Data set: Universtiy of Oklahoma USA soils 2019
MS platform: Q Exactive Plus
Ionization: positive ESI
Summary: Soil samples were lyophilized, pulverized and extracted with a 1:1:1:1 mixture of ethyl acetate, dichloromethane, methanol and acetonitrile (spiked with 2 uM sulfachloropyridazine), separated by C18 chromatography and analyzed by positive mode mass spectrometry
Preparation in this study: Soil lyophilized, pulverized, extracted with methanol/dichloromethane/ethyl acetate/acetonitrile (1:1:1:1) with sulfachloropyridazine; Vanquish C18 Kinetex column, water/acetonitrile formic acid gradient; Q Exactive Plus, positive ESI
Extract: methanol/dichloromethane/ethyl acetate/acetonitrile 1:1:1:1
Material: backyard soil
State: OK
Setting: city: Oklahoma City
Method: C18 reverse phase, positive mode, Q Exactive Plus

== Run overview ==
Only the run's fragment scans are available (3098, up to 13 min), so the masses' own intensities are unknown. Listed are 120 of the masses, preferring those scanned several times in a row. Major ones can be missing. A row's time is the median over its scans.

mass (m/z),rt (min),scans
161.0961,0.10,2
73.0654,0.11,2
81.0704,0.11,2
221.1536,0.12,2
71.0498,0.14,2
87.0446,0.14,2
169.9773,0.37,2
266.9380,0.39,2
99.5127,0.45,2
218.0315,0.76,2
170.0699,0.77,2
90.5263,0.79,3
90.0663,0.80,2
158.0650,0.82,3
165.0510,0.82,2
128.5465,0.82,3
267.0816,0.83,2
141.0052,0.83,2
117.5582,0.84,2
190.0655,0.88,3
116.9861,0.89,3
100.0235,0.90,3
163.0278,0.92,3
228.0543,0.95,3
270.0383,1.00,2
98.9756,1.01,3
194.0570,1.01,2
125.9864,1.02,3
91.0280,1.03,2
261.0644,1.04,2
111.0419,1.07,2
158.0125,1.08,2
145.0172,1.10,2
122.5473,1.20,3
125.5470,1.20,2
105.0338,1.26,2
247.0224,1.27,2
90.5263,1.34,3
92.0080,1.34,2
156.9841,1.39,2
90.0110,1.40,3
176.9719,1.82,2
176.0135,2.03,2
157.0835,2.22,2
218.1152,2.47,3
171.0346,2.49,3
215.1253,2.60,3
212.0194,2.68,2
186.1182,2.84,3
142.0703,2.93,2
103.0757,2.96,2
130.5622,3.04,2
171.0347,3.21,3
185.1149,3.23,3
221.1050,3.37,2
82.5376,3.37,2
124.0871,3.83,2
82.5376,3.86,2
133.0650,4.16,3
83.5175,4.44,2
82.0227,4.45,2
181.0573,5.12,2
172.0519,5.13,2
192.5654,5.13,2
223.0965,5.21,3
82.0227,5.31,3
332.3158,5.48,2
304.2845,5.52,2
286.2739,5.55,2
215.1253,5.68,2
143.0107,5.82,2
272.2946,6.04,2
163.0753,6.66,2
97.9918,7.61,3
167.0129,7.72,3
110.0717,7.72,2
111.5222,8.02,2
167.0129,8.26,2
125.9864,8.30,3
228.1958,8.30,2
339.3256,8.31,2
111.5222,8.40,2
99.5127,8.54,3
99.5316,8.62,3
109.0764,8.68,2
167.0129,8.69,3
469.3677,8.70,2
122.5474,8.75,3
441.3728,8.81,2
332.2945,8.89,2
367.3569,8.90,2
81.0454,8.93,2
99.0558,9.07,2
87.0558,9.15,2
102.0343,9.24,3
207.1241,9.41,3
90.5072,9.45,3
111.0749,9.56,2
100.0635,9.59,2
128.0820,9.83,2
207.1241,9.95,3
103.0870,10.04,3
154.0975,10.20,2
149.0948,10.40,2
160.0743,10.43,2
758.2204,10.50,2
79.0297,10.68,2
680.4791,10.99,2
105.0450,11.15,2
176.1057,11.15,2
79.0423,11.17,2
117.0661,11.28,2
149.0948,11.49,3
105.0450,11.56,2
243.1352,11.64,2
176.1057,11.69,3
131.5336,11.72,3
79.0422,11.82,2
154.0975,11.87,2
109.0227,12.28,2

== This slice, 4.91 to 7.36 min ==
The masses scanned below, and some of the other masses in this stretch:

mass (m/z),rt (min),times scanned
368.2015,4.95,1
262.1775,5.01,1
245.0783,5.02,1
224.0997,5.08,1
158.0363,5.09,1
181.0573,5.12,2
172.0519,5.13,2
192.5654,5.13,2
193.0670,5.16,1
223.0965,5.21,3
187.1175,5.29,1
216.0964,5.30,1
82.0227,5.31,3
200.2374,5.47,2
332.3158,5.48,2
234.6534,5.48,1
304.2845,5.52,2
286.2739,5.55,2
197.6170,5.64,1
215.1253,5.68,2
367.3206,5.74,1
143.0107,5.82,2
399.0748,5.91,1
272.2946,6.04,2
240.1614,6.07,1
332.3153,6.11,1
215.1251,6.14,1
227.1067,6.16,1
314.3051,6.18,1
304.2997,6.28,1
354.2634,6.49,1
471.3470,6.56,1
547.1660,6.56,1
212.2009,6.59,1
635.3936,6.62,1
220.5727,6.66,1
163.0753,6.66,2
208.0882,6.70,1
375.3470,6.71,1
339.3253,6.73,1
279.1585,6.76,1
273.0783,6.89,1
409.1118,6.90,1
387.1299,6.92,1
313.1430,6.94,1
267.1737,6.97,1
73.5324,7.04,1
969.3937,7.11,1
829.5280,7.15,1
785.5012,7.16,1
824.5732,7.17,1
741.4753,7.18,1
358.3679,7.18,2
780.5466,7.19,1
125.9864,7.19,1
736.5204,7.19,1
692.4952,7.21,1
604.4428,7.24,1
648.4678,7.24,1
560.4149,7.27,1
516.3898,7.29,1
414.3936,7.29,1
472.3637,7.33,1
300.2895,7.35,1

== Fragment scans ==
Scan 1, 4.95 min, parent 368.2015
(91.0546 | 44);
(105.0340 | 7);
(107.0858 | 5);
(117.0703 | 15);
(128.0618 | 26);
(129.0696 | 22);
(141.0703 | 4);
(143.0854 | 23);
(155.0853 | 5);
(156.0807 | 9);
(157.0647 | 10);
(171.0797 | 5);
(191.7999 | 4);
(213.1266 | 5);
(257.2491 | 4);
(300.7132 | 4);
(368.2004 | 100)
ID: Best ion formula, uncertain: C26H26NO+. Estimated probability 0.68.
Fragment ions: m/z 91.0546 C7H7+ | m/z 105.0340 C7H5O+ | m/z 107.0858 C8H11+ | m/z 117.0703 C9H9+ | m/z 128.0618 C10H8+• | m/z 129.0696 C10H9+ | m/z 141.0703 C11H9+ | m/z 143.0854 C11H11+ | m/z 155.0853 C12H11+ | m/z 156.0807 C11H10N+ | m/z 157.0647 C11H9O+ | m/z 368.2004 C26H26NO+ precursor

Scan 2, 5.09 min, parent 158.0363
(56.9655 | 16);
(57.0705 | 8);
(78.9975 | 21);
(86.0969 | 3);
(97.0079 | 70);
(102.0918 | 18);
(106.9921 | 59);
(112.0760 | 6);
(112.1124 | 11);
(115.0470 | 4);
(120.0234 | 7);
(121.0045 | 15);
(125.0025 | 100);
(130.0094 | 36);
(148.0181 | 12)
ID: Low-mass fragments fit 57.0705 C4H9+. Formula: undetermined. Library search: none.

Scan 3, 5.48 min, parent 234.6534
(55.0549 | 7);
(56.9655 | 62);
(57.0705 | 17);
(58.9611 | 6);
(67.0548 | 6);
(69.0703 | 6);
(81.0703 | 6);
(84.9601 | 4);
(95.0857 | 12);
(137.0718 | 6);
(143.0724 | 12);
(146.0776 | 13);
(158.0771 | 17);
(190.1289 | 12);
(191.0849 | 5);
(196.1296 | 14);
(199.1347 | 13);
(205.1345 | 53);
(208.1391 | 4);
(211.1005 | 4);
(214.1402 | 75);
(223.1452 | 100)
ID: Formula: undetermined. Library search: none.

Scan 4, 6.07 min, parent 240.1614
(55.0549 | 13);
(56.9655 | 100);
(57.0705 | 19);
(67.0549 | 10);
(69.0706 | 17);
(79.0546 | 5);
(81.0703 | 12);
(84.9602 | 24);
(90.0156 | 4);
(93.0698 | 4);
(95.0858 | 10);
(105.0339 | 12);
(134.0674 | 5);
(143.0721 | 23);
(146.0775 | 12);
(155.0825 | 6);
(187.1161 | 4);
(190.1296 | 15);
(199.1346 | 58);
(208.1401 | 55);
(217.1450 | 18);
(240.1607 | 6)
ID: Low-mass fragments fit 95.0858 C7H11+, 81.0703 C6H9+, 69.0706 C5H9+, 67.0549 C5H7+, 57.0705 C4H9+, 55.0549 C4H7+. Formula: undetermined. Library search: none.

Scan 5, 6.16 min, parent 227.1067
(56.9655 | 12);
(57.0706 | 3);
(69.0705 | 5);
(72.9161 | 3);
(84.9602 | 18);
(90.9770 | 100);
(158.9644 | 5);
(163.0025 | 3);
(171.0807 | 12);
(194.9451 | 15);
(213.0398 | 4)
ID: The ion is C15H15O2+. Another ion of the same compound would help confirm this. Much of the strong signal is not assigned to this ion.

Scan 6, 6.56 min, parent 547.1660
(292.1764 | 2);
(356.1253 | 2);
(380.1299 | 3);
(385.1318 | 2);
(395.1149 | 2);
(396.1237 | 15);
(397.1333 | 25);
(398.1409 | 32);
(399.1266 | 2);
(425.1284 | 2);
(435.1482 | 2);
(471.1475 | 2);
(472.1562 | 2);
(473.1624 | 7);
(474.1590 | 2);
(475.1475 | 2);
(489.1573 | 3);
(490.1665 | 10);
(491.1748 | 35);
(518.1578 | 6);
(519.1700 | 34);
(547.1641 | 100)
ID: Neutral losses: CO to 519.1700. Candidate ion formulas, none certain: C21H32NaO15+, score 0.11. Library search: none.

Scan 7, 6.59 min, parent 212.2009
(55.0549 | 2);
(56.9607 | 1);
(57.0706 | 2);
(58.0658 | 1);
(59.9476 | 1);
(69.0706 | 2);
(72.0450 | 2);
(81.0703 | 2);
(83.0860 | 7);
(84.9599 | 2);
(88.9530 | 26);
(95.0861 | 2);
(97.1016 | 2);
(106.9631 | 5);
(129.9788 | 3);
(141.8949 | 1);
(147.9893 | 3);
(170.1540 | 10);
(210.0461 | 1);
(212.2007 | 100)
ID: C13H26NO+; most likely C13H25NO as [M+H]+. No structure assigned.

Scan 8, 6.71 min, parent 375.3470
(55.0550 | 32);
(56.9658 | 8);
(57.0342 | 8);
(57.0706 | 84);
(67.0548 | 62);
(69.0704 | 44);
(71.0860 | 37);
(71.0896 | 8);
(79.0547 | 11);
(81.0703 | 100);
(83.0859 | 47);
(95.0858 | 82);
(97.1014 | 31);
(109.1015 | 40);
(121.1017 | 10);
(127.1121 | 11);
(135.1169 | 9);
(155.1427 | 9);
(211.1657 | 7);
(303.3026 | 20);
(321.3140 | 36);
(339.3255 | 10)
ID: C22H47O4+; most likely C22H46O4 as [M+H]+. No structure assigned. Estimated probability 0.89.
Fragment ions: m/z 55.0550 C4H7+ | m/z 57.0342 C3H5O+ | m/z 57.0706 C4H9+ | m/z 67.0548 C5H7+ | m/z 69.0704 C5H9+ | m/z 71.0860 C5H11+ | m/z 79.0547 C6H7+ | m/z 81.0703 C6H9+ | m/z 83.0859 C6H11+ | m/z 95.0858 C7H11+ | m/z 97.1014 C7H13+ | m/z 109.1015 C8H13+ | m/z 121.1017 C9H13+ | m/z 127.1121 C8H15O+ | m/z 135.1169 C10H15+ | m/z 155.1427 C10H19O+ | m/z 339.3255 C22H43O2+ loss of 2 H2O

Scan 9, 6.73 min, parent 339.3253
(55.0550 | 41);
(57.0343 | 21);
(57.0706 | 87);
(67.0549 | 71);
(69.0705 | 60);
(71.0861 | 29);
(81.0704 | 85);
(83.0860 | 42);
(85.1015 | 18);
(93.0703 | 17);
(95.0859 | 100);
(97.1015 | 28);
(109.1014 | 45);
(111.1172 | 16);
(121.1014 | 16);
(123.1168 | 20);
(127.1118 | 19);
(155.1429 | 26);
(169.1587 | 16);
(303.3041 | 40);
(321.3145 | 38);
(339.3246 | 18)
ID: Appears at about the same time as scan 8, and the two masses fit one molecule, C22H46O4, as [M+H]+ there and [M+H-2H2O]+ here. That would make the ion C22H43O2+.
Fragment ions: m/z 55.0550 C4H7+ | m/z 57.0343 C3H5O+ | m/z 57.0706 C4H9+ | m/z 67.0549 C5H7+ | m/z 69.0705 C5H9+ | m/z 71.0861 C5H11+ | m/z 81.0704 C6H9+ | m/z 83.0860 C6H11+ | m/z 85.1015 C6H13+ | m/z 93.0703 C7H9+ | m/z 95.0859 C7H11+ | m/z 97.1015 C7H13+ | m/z 109.1014 C8H13+ | m/z 111.1172 C8H15+ | m/z 121.1014 C9H13+ | m/z 123.1168 C9H15+ | m/z 127.1118 C8H15O+ | m/z 155.1429 C10H19O+ | m/z 169.1587 C11H21O+ | m/z 303.3041 C22H39+ loss of 2 H2O | m/z 321.3145 C22H41O+ loss of H2O | m/z 339.3246 C22H43O2+ precursor

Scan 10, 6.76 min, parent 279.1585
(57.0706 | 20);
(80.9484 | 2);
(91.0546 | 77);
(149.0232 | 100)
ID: C16H23O4+; most likely C16H22O4 as [M+H]+. No structure assigned. Estimated probability 0.93.
Fragment ions: m/z 57.0706 C4H9+ | m/z 91.0546 C7H7+ | m/z 149.0232 C8H5O3+
Candidates for C16H22O4 [M+H]+, with the chance of each: 0.14 Dibutyl phthalate, CCCCOC(=O)c1ccccc1C(=O)OCCCC | 0.07 Diisobutyl phthalate, CC(C)COC(=O)c1ccccc1C(=O)OCC(C)C | 0.79 other

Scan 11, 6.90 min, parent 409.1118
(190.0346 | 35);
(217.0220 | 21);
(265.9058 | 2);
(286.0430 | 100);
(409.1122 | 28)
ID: [M+Na]+ of C18H18N4O6; a weak lead is COc1ccc(N=NC(C(C)=O)C(=O)Nc2ccccc2OC)c([N+](=O)[O-])c1 or something close to it. Another ion of the same compound would help confirm this. Estimated probability 0.52.
Fragment ions: m/z 190.0346 C6H8NO6+ | m/z 217.0220 C8H6N2NaO4+ | m/z 286.0430 C11H9N3NaO5+ | m/z 409.1122 C18H18N4NaO6+ precursor

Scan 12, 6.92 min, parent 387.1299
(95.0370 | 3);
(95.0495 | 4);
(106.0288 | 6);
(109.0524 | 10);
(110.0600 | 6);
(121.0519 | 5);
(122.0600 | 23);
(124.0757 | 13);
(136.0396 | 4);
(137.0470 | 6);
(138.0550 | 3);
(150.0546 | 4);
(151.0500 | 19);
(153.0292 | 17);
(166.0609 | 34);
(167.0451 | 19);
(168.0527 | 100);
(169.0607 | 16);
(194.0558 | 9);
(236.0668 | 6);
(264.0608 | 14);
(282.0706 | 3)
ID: Comes out with scan 11, and the two masses fit one molecule, C18H18N4O6, as [M+Na]+ there and [M+H]+ here. [M+H]+ of C18H18N4O6; a weak lead is COc1ccc(N=NC(C(C)=O)C(=O)Nc2ccccc2OC)c([N+](=O)[O-])c1 or something close to it. Estimated probability 0.52.
Fragment ions: m/z 106.0288 C6H4NO+ | m/z 110.0600 C6H8NO+ | m/z 121.0519 C5H5N4+ | m/z 122.0600 C7H8NO+ | m/z 124.0757 C7H10NO+ | m/z 150.0546 C8H8NO2+ | m/z 151.0500 C7H7N2O2+ | m/z 153.0292 C6H5N2O3+ | m/z 166.0609 C7H8N3O2+ | m/z 167.0451 C7H7N2O3+ | m/z 168.0527 C7H8N2O3+• | m/z 169.0607 C7H9N2O3+ | m/z 194.0558 C8H8N3O3+ | m/z 236.0668 C10H10N3O4+ | m/z 264.0608 C11H10N3O5+
Candidates for C18H18N4O6 [M+H]+, with the chance of each: 0.33 COc1ccc(N=NC(C(C)=O)C(=O)Nc2ccccc2OC)c([N+](=O)[O-])c1 | 0.23 COc1cc([N+](=O)[O-])ccc1N=NC(C(C)=O)C(=O)Nc1ccccc1OC | 0.44 other

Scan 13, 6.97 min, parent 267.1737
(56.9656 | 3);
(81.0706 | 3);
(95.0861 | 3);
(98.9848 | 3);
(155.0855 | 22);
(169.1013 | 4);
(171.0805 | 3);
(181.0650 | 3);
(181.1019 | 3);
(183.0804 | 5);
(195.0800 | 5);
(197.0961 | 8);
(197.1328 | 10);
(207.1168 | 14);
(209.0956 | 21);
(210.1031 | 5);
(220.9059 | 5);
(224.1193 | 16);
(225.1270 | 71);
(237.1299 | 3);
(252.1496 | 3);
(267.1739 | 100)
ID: The ion is C19H23O+. Estimated probability 1.00.
Fragment ions: m/z 81.0706 C6H9+ | m/z 95.0861 C7H11+ | m/z 155.0855 C12H11+ | m/z 169.1013 C13H13+ loss of C6H10O | m/z 171.0805 C12H11O+ loss of C7H12 | m/z 181.1019 C14H13+ loss of C5H10O | m/z 183.0804 C13H11O+ loss of C6H12 | m/z 195.0800 C14H11O+ loss of C5H12 | m/z 197.0961 C14H13O+ loss of C5H10 | m/z 197.1328 C15H17+ loss of C4H6O | m/z 207.1168 C16H15+ loss of C3H8O | m/z 209.0956 C15H13O+ loss of C4H10 | m/z 224.1193 C16H16O+• | m/z 225.1270 C16H17O+ loss of C3H6 | m/z 267.1739 C19H23O+ precursor

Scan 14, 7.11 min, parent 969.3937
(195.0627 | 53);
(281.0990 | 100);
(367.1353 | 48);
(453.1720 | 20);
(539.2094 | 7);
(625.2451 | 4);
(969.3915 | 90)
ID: C44H66NaO22+; most likely C44H66O22 as [M+Na]+. No structure assigned. Estimated probability 0.89.
Fragment ions: m/z 195.0627 C8H12NaO4+ | m/z 281.0990 C12H18NaO6+ | m/z 539.2094 C24H36NaO12+ | m/z 969.3915 C44H66NaO22+ precursor
Candidates for C44H66O22 [M+Na]+, with the chance of each: 0.20 CC1CC(=O)OC(C)CC(=O)OC(C)CC(=O)OC(C)CC(=O)OC(C)CC(=O)OC(C)CC(=O)OC(C)CC(=O)OC(C)CC(=O)OC(C)CC(=O)OC(C)CC(=O)OC(C)CC(=O)O1 (in silico) | 0.80 other

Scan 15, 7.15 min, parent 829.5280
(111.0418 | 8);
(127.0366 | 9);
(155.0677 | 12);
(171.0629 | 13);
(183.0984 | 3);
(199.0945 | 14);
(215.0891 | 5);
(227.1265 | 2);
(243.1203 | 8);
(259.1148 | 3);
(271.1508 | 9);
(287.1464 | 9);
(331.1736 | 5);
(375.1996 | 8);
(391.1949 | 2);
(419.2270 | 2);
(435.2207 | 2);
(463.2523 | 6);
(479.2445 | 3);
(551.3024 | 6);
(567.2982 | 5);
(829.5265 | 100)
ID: C42H78NaO14+; most likely C42H78O14 as [M+Na]+. No structure assigned. Another ion of the same compound would help confirm this. Estimated probability 0.83.
Fragment ions: m/z 111.0418 C4H8NaO2+ | m/z 127.0366 C4H8NaO3+ | m/z 155.0677 C6H12NaO3+ | m/z 171.0629 C6H12NaO4+ | m/z 199.0945 C8H16NaO4+ | m/z 215.0891 C8H16NaO5+ | m/z 227.1265 C10H20NaO4+ | m/z 243.1203 C10H20NaO5+ | m/z 259.1148 C10H20NaO6+ | m/z 271.1508 C12H24NaO5+ | m/z 287.1464 C12H24NaO6+ | m/z 331.1736 C14H28NaO7+ | m/z 375.1996 C16H32NaO8+ | m/z 391.1949 C16H32NaO9+ | m/z 435.2207 C18H36NaO10+ | m/z 463.2523 C20H40NaO10+ | m/z 551.3024 C24H48NaO12+ | m/z 567.2982 C24H48NaO13+ | m/z 829.5265 C42H78NaO14+ precursor

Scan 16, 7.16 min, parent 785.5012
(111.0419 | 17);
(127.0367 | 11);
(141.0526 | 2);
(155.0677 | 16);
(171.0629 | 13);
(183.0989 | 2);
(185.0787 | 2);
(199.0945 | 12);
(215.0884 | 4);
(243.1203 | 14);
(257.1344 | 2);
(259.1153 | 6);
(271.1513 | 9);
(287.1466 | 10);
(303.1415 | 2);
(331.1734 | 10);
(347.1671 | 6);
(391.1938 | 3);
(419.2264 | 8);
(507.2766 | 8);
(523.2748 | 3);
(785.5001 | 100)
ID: Best ion formula, uncertain: C40H74NaO13+. Estimated probability 0.80.
Fragment ions: m/z 111.0419 C4H8NaO2+ | m/z 127.0367 C4H8NaO3+ | m/z 141.0526 C5H10NaO3+ | m/z 155.0677 C6H12NaO3+ | m/z 171.0629 C6H12NaO4+ | m/z 183.0989 C8H16NaO3+ | m/z 185.0787 C7H14NaO4+ | m/z 199.0945 C8H16NaO4+ | m/z 215.0884 C8H16NaO5+ | m/z 243.1203 C10H20NaO5+ | m/z 259.1153 C10H20NaO6+ | m/z 271.1513 C12H24NaO5+ | m/z 287.1466 C12H24NaO6+ | m/z 303.1415 C12H24NaO7+ | m/z 331.1734 C14H28NaO7+ | m/z 347.1671 C14H28NaO8+ | m/z 391.1938 C16H32NaO9+ | m/z 507.2766 C22H44NaO11+ | m/z 785.5001 C40H74NaO13+ precursor
Candidates for C40H74O13 [M+Na]+, with the chance of each: 0.14 CCC(C)(C)c1ccc(OCCOCCOCCOCCOCCOCCOCCOCCOCCOCCOCCOCCO)c(C(C)(C)CC)c1 | 0.05 CCCCCCCCc1ccc(OCCOCCOCCOCCOCCOCCOCCOCCOCCOCCOCCOCCOCC)cc1 | 0.03 CCCCCCCCCc1cc(C)ccc1OCCOCCOCCOCCOCCOCCOCCOCCOCCOCCOCCOCCO | 0.78 other

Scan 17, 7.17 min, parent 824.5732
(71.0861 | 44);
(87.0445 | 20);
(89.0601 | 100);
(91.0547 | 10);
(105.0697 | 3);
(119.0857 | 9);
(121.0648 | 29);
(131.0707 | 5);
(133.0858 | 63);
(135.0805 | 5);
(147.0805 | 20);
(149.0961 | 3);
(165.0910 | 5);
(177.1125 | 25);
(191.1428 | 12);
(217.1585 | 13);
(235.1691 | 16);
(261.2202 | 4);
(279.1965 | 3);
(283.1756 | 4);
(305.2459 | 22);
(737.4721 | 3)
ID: Elutes with scan 15, and together they fit one molecule, C42H78O14, as [M+Na]+ there and [M+NH4]+ here. So this ion is probably C42H82NO14+.
Fragment ions: m/z 71.0861 C5H11+ | m/z 87.0445 C4H7O2+ | m/z 89.0601 C4H9O2+ | m/z 91.0547 C7H7+ | m/z 119.0857 C9H11+ | m/z 121.0648 C8H9O+ | m/z 131.0707 C6H11O3+ | m/z 133.0858 C6H13O3+ | m/z 135.0805 C9H11O+ | m/z 147.0805 C10H11O+ | m/z 165.0910 C10H13O2+ | m/z 177.1125 C8H17O4+ | m/z 191.1428 C13H19O+ | m/z 217.1585 C15H21O+ | m/z 235.1691 C15H23O2+
Candidates for C42H78O14 [M+NH4]+, with the chance of each: 0.19 CCCCCCCCCCc1ccc(OCCOCCOCCOCCOCCOCCOCCOCCOCCOCCOCCOCCOCCO)cc1 (in silico) | 0.81 other

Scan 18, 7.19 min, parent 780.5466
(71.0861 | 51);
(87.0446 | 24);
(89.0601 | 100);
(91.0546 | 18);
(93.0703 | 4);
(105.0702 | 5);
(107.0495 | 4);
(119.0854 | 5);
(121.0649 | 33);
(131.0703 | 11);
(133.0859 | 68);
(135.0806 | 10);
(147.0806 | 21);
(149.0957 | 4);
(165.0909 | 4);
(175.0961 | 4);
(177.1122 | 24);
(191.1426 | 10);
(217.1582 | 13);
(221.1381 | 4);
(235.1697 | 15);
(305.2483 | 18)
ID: [M+NH4]+ of C40H74O13; best candidate, uncertain: CCC(C)(C)c1ccc(OCCOCCOCCOCCOCCOCCOCCOCCOCCOCCOCCOCCO)c(C(C)(C)CC)c1. Estimated probability 0.64.
Fragment ions: m/z 71.0861 C5H11+ | m/z 87.0446 C4H7O2+ | m/z 89.0601 C4H9O2+ | m/z 91.0546 C7H7+ | m/z 105.0702 C8H9+ | m/z 119.0854 C9H11+ | m/z 121.0649 C8H9O+ | m/z 131.0703 C6H11O3+ | m/z 133.0859 C6H13O3+ | m/z 135.0806 C9H11O+ | m/z 147.0806 C10H11O+ | m/z 175.0961 C8H15O4+ | m/z 177.1122 C8H17O4+ | m/z 191.1426 C13H19O+ | m/z 217.1582 C15H21O+ | m/z 235.1697 C15H23O2+ | m/z 305.2483 C20H33O2+
Candidates for C40H74O13 [M+NH4]+, with the chance of each: 0.64 CCC(C)(C)c1ccc(OCCOCCOCCOCCOCCOCCOCCOCCOCCOCCOCCOCCO)c(C(C)(C)CC)c1 | 0.36 other

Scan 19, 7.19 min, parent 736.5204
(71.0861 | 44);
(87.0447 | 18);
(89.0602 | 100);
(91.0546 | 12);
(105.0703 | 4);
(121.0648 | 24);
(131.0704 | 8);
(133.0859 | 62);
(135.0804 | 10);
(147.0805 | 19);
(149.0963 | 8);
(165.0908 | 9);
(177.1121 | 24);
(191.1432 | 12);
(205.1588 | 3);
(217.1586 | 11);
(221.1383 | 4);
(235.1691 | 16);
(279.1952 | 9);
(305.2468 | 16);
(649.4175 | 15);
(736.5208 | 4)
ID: Candidate ion formulas, none certain: C38H74NO12+, score 0.54. Under C38H74NO12+: peaks explained: 649.4175 C33H61O12+, 305.2468 C20H33O2+, 279.1952 C17H27O3+, 235.1691 C15H23O2+, 217.1586 C15H21O+, 191.1432 C13H19O+, 177.1121 C8H17O4+, 165.0908 C10H13O2+, 149.0963 C10H13O+, 147.0805 C10H11O+, 135.0804 C9H11O+, 133.0859 C6H13O3+, 131.0704 C6H11O3+, 121.0648 C8H9O+, 105.0703 C8H9+, 91.0546 C7H7+, 89.0602 C4H9O2+, 87.0447 C4H7O2+, 71.0861 C5H11+. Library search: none.

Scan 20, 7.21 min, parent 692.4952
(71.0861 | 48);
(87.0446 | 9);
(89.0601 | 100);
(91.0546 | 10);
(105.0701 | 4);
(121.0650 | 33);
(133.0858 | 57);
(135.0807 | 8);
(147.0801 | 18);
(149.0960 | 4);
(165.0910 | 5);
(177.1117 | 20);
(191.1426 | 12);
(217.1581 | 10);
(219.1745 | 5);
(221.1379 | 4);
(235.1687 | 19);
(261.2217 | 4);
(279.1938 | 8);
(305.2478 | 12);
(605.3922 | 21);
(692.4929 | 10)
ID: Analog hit: Nonoxynol-9 | CCCCCCCCCc1ccc(OCCOCCOCCOCCOCCOCCOCCOCCOCCO)cc1 | [M+NH4]+ | delta +58.0419 | +C3H6O. So [M+NH4]+ of C36H66O11. The scaffold is a hypothesis.
Fragment ions: m/z 71.0861 C5H11+ | m/z 87.0446 C4H7O2+ | m/z 89.0601 C4H9O2+ | m/z 91.0546 C7H7+ | m/z 121.0650 C8H9O+ | m/z 133.0858 C6H13O3+ | m/z 135.0807 C9H11O+ | m/z 147.0801 C10H11O+ | m/z 149.0960 C10H13O+ | m/z 165.0910 C10H13O2+ | m/z 177.1117 C8H17O4+ | m/z 221.1379 C10H21O5+ | m/z 305.2478 C20H33O2+ | m/z 692.4929 C36H70NO11+ precursor

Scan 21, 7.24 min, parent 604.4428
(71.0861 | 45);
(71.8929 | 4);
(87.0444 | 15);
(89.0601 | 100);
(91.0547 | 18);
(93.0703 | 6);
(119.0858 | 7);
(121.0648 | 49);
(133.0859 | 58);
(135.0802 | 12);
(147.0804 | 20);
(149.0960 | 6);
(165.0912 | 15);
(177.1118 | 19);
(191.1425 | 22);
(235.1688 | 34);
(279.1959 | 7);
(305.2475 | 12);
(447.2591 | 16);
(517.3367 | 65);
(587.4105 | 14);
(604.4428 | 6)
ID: C32H62NO9+; most likely C32H58O9 as [M+NH4]+. No structure assigned. Estimated probability 0.97. Likely class: Benzene and substituted derivatives.
Fragment ions: m/z 71.0861 C5H11+ | m/z 87.0444 C4H7O2+ | m/z 91.0547 C7H7+ | m/z 93.0703 C7H9+ | m/z 119.0858 C9H11+ | m/z 121.0648 C8H9O+ | m/z 135.0802 C9H11O+ | m/z 147.0804 C10H11O+ | m/z 149.0960 C10H13O+ | m/z 165.0912 C10H13O2+ | m/z 191.1425 C13H19O+ | m/z 235.1688 C15H23O2+ | m/z 279.1959 C17H27O3+ | m/z 305.2475 C20H33O2+ | m/z 447.2591 C22H39O9+ | m/z 517.3367 C27H49O9+ loss of C5H13N | m/z 604.4428 C32H62NO9+ precursor
Candidates for C32H58O9 [M+NH4]+, with the chance of each: 0.18 CCC(C)(C)c1ccc(OCCOCCOCCOCCOCCOCCOCCOCCO)c(C(C)(C)CC)c1 (in silico) | 0.82 other

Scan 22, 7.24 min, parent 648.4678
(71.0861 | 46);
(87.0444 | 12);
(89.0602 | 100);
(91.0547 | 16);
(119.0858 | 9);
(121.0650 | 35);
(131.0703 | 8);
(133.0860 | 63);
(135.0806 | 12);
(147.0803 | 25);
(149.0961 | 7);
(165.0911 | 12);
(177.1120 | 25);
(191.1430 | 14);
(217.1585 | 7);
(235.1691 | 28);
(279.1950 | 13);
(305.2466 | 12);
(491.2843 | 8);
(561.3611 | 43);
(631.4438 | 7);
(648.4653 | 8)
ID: [M+NH4]+ of C34H62O10; best candidate, uncertain: CCC(C)(C)c1ccc(OCCOCCOCCOCCOCCOCCOCCOCCOCCO)c(C(C)(C)CC)c1. Estimated probability 0.68.
Fragment ions: m/z 71.0861 C5H11+ | m/z 87.0444 C4H7O2+ | m/z 91.0547 C7H7+ | m/z 119.0858 C9H11+ | m/z 121.0650 C8H9O+ | m/z 131.0703 C6H11O3+ | m/z 135.0806 C9H11O+ | m/z 147.0803 C10H11O+ | m/z 149.0961 C10H13O+ | m/z 165.0911 C10H13O2+ | m/z 191.1430 C13H19O+ | m/z 217.1585 C15H21O+ | m/z 235.1691 C15H23O2+ | m/z 279.1950 C17H27O3+ | m/z 305.2466 C20H33O2+ | m/z 491.2843 C24H43O10+ | m/z 631.4438 C34H63O10+ loss of NH3 | m/z 648.4653 C34H66NO10+ precursor
Candidates for C34H62O10 [M+NH4]+, with the chance of each: 0.68 CCC(C)(C)c1ccc(OCCOCCOCCOCCOCCOCCOCCOCCOCCO)c(C(C)(C)CC)c1 | 0.32 other

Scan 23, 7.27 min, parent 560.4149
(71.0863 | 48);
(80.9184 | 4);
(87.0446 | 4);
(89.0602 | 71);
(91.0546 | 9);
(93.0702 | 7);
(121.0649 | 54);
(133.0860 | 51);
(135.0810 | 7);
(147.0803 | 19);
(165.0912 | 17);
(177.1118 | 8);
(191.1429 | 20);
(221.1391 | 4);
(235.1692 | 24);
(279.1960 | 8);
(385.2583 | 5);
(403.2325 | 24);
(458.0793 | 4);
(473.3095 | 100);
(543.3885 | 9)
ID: C30H58NO8+; most likely C30H54O8 as [M+NH4]+. No structure assigned. Estimated probability 0.97.
Fragment ions: m/z 71.0863 C5H11+ | m/z 87.0446 C4H7O2+ | m/z 91.0546 C7H7+ | m/z 93.0702 C7H9+ | m/z 121.0649 C8H9O+ | m/z 135.0810 C9H11O+ | m/z 147.0803 C10H11O+ | m/z 165.0912 C10H13O2+ | m/z 191.1429 C13H19O+ | m/z 235.1692 C15H23O2+ | m/z 279.1960 C17H27O3+ | m/z 385.2583 C21H37O6+ | m/z 403.2325 C20H35O8+ | m/z 473.3095 C25H45O8+ loss of C5H13N | m/z 543.3885 C30H55O8+ loss of NH3
Candidates for C30H54O8 [M+NH4]+, with the chance of each: 0.18 CCC(C)(C)c1ccc(OCCOCCOCCOCCOCCOCCOCCO)c(C(C)(C)CC)c1 (in silico) | 0.82 other

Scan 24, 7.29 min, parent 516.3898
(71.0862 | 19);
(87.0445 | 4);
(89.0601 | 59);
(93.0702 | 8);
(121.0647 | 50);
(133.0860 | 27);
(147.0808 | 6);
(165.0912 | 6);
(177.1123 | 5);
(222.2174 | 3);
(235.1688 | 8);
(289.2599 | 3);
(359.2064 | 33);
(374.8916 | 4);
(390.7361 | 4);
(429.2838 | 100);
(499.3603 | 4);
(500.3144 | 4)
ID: The ion is C28H54NO7+. Estimated probability 1.00.
Fragment ions: m/z 71.0862 C5H11+ | m/z 87.0445 C4H7O2+ | m/z 93.0702 C7H9+ | m/z 121.0647 C8H9O+ | m/z 147.0808 C10H11O+ | m/z 165.0912 C10H13O2+ | m/z 235.1688 C15H23O2+ | m/z 359.2064 C18H31O7+ | m/z 429.2838 C23H41O7+ loss of C5H13N

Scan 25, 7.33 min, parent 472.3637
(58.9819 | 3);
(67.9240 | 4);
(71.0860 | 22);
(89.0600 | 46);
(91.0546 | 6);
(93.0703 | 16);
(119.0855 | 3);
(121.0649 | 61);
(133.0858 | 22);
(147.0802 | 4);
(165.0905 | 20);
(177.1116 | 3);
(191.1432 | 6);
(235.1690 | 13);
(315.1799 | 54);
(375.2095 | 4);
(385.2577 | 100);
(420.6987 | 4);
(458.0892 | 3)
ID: Best ion formula, uncertain: C26H50NO6+. Estimated probability 0.51.
Fragment ions: m/z 71.0860 C5H11+ | m/z 91.0546 C7H7+ | m/z 93.0703 C7H9+ | m/z 121.0649 C8H9O+ | m/z 147.0802 C10H11O+ | m/z 165.0905 C10H13O2+ | m/z 191.1432 C13H19O+ | m/z 235.1690 C15H23O2+ | m/z 315.1799 C16H27O6+ | m/z 385.2577 C21H37O6+ loss of C5H13N

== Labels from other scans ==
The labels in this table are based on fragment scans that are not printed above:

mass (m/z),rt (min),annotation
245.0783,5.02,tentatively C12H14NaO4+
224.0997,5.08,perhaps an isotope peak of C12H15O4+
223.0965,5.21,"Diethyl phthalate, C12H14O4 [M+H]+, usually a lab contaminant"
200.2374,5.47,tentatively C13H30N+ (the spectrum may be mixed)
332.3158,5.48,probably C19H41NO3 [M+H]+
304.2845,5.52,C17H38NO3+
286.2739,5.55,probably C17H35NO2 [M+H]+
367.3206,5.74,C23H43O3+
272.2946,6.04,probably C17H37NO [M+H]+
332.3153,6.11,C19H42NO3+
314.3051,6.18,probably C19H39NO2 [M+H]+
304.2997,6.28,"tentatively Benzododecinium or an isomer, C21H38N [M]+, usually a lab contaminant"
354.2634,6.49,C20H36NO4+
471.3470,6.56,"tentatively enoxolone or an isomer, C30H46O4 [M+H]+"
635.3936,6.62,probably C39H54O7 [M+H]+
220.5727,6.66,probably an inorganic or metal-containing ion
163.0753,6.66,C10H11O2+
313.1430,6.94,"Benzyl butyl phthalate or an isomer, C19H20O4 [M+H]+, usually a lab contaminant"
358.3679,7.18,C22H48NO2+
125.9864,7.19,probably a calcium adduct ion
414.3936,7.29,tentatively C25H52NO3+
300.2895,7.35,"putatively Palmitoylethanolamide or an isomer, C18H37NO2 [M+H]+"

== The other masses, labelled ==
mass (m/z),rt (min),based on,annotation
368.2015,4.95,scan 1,tentatively C26H26NO+
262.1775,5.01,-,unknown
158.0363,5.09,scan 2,unknown
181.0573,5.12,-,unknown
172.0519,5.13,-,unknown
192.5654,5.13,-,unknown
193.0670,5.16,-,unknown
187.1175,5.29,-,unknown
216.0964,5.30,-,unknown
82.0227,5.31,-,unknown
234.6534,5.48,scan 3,unknown
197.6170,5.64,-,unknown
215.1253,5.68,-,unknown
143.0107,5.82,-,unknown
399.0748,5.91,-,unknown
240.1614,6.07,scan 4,unknown
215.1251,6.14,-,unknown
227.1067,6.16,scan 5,probably C15H15O2+ (the spectrum may be mixed)
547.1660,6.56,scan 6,unknown
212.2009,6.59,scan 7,probably C13H25NO [M+H]+
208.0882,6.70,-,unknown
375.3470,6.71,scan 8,probably C22H46O4 [M+H]+
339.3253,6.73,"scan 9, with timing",probably [M+H-2H2O]+ of the molecule that gives 375.3470 (C22H46O4)
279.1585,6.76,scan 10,probably C16H22O4 [M+H]+
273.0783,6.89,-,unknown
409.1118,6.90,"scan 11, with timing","probably [M+Na]+ of the molecule that gives 387.1299 (C18H18N4O6), usually a lab contaminant"
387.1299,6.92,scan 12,"tentatively COc1ccc(N=NC(C(C)=O)C(=O)Nc2ccccc2OC)c([N+](=O)[O-])c1 or an isomer, C18H18N4O6 [M+H]+, usually a lab contaminant"
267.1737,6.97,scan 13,C19H23O+
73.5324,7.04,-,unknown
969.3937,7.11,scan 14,probably C44H66O22 [M+Na]+
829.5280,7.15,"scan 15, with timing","probably [M+Na]+ of the molecule that gives 824.5732 (C42H78O14), in a PEG-type series, so probably a contaminant"
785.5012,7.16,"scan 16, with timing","probably [M+Na]+ of the molecule that gives 780.5466 (C40H74O13), usually a lab contaminant"
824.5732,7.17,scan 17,"probably C42H78O14 [M+NH4]+, in a PEG-type series, so probably a contaminant"
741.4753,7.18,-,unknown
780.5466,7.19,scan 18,"tentatively CCC(C)(C)c1ccc(OCCOCCOCCOCCOCCOCCOCCOCCOCCOCCOCCOCCO)c(C(C)(C)CC)c1, C40H74O13 [M+NH4]+, usually a lab contaminant"
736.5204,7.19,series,"likely an ethoxylated polymer, one of a series with steps of C2H4O"
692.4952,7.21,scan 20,"probably C36H66O11 [M+NH4]+, in a PEG-type series, so probably a contaminant"
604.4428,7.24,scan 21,"probably C32H58O9 [M+NH4]+, in a PEG-type series, so probably a contaminant"
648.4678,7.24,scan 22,"tentatively CCC(C)(C)c1ccc(OCCOCCOCCOCCOCCOCCOCCOCCOCCO)c(C(C)(C)CC)c1, C34H62O10 [M+NH4]+, usually a lab contaminant"
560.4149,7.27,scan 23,"probably C30H54O8 [M+NH4]+, in a PEG-type series, so probably a contaminant"
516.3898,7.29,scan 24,"C28H54NO7+, in a PEG-type series, so probably a contaminant"
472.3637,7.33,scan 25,"tentatively C26H50NO6+, in a PEG-type series, so probably a contaminant"

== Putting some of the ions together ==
- At 6.71 min, 2 masses probably come from one molecule, C22H46O4: 375.3470 [M+H]+ and 339.3253 [M+H-2H2O]+.
- At 6.92 min, 2 masses probably come from one molecule, tentatively COc1ccc(N=NC(C(C)=O)C(=O)Nc2ccccc2OC)c([N+](=O)[O-])c1 or an isomer (C18H18N4O6), usually a lab contaminant: 387.1299 [M+H]+ and 409.1118 [M+Na]+.
- At 7.17 min, 2 masses probably come from one molecule, C42H78O14, in a PEG-type series, so probably a contaminant: 824.5732 [M+NH4]+ and 829.5280 [M+Na]+.
- At 7.19 min, 2 masses probably come from one molecule, tentatively CCC(C)(C)c1ccc(OCCOCCOCCOCCOCCOCCOCCOCCOCCOCCOCCOCCO)c(C(C)(C)CC)c1 (C40H74O13), usually a lab contaminant: 780.5466 [M+NH4]+ and 785.5012 [M+Na]+.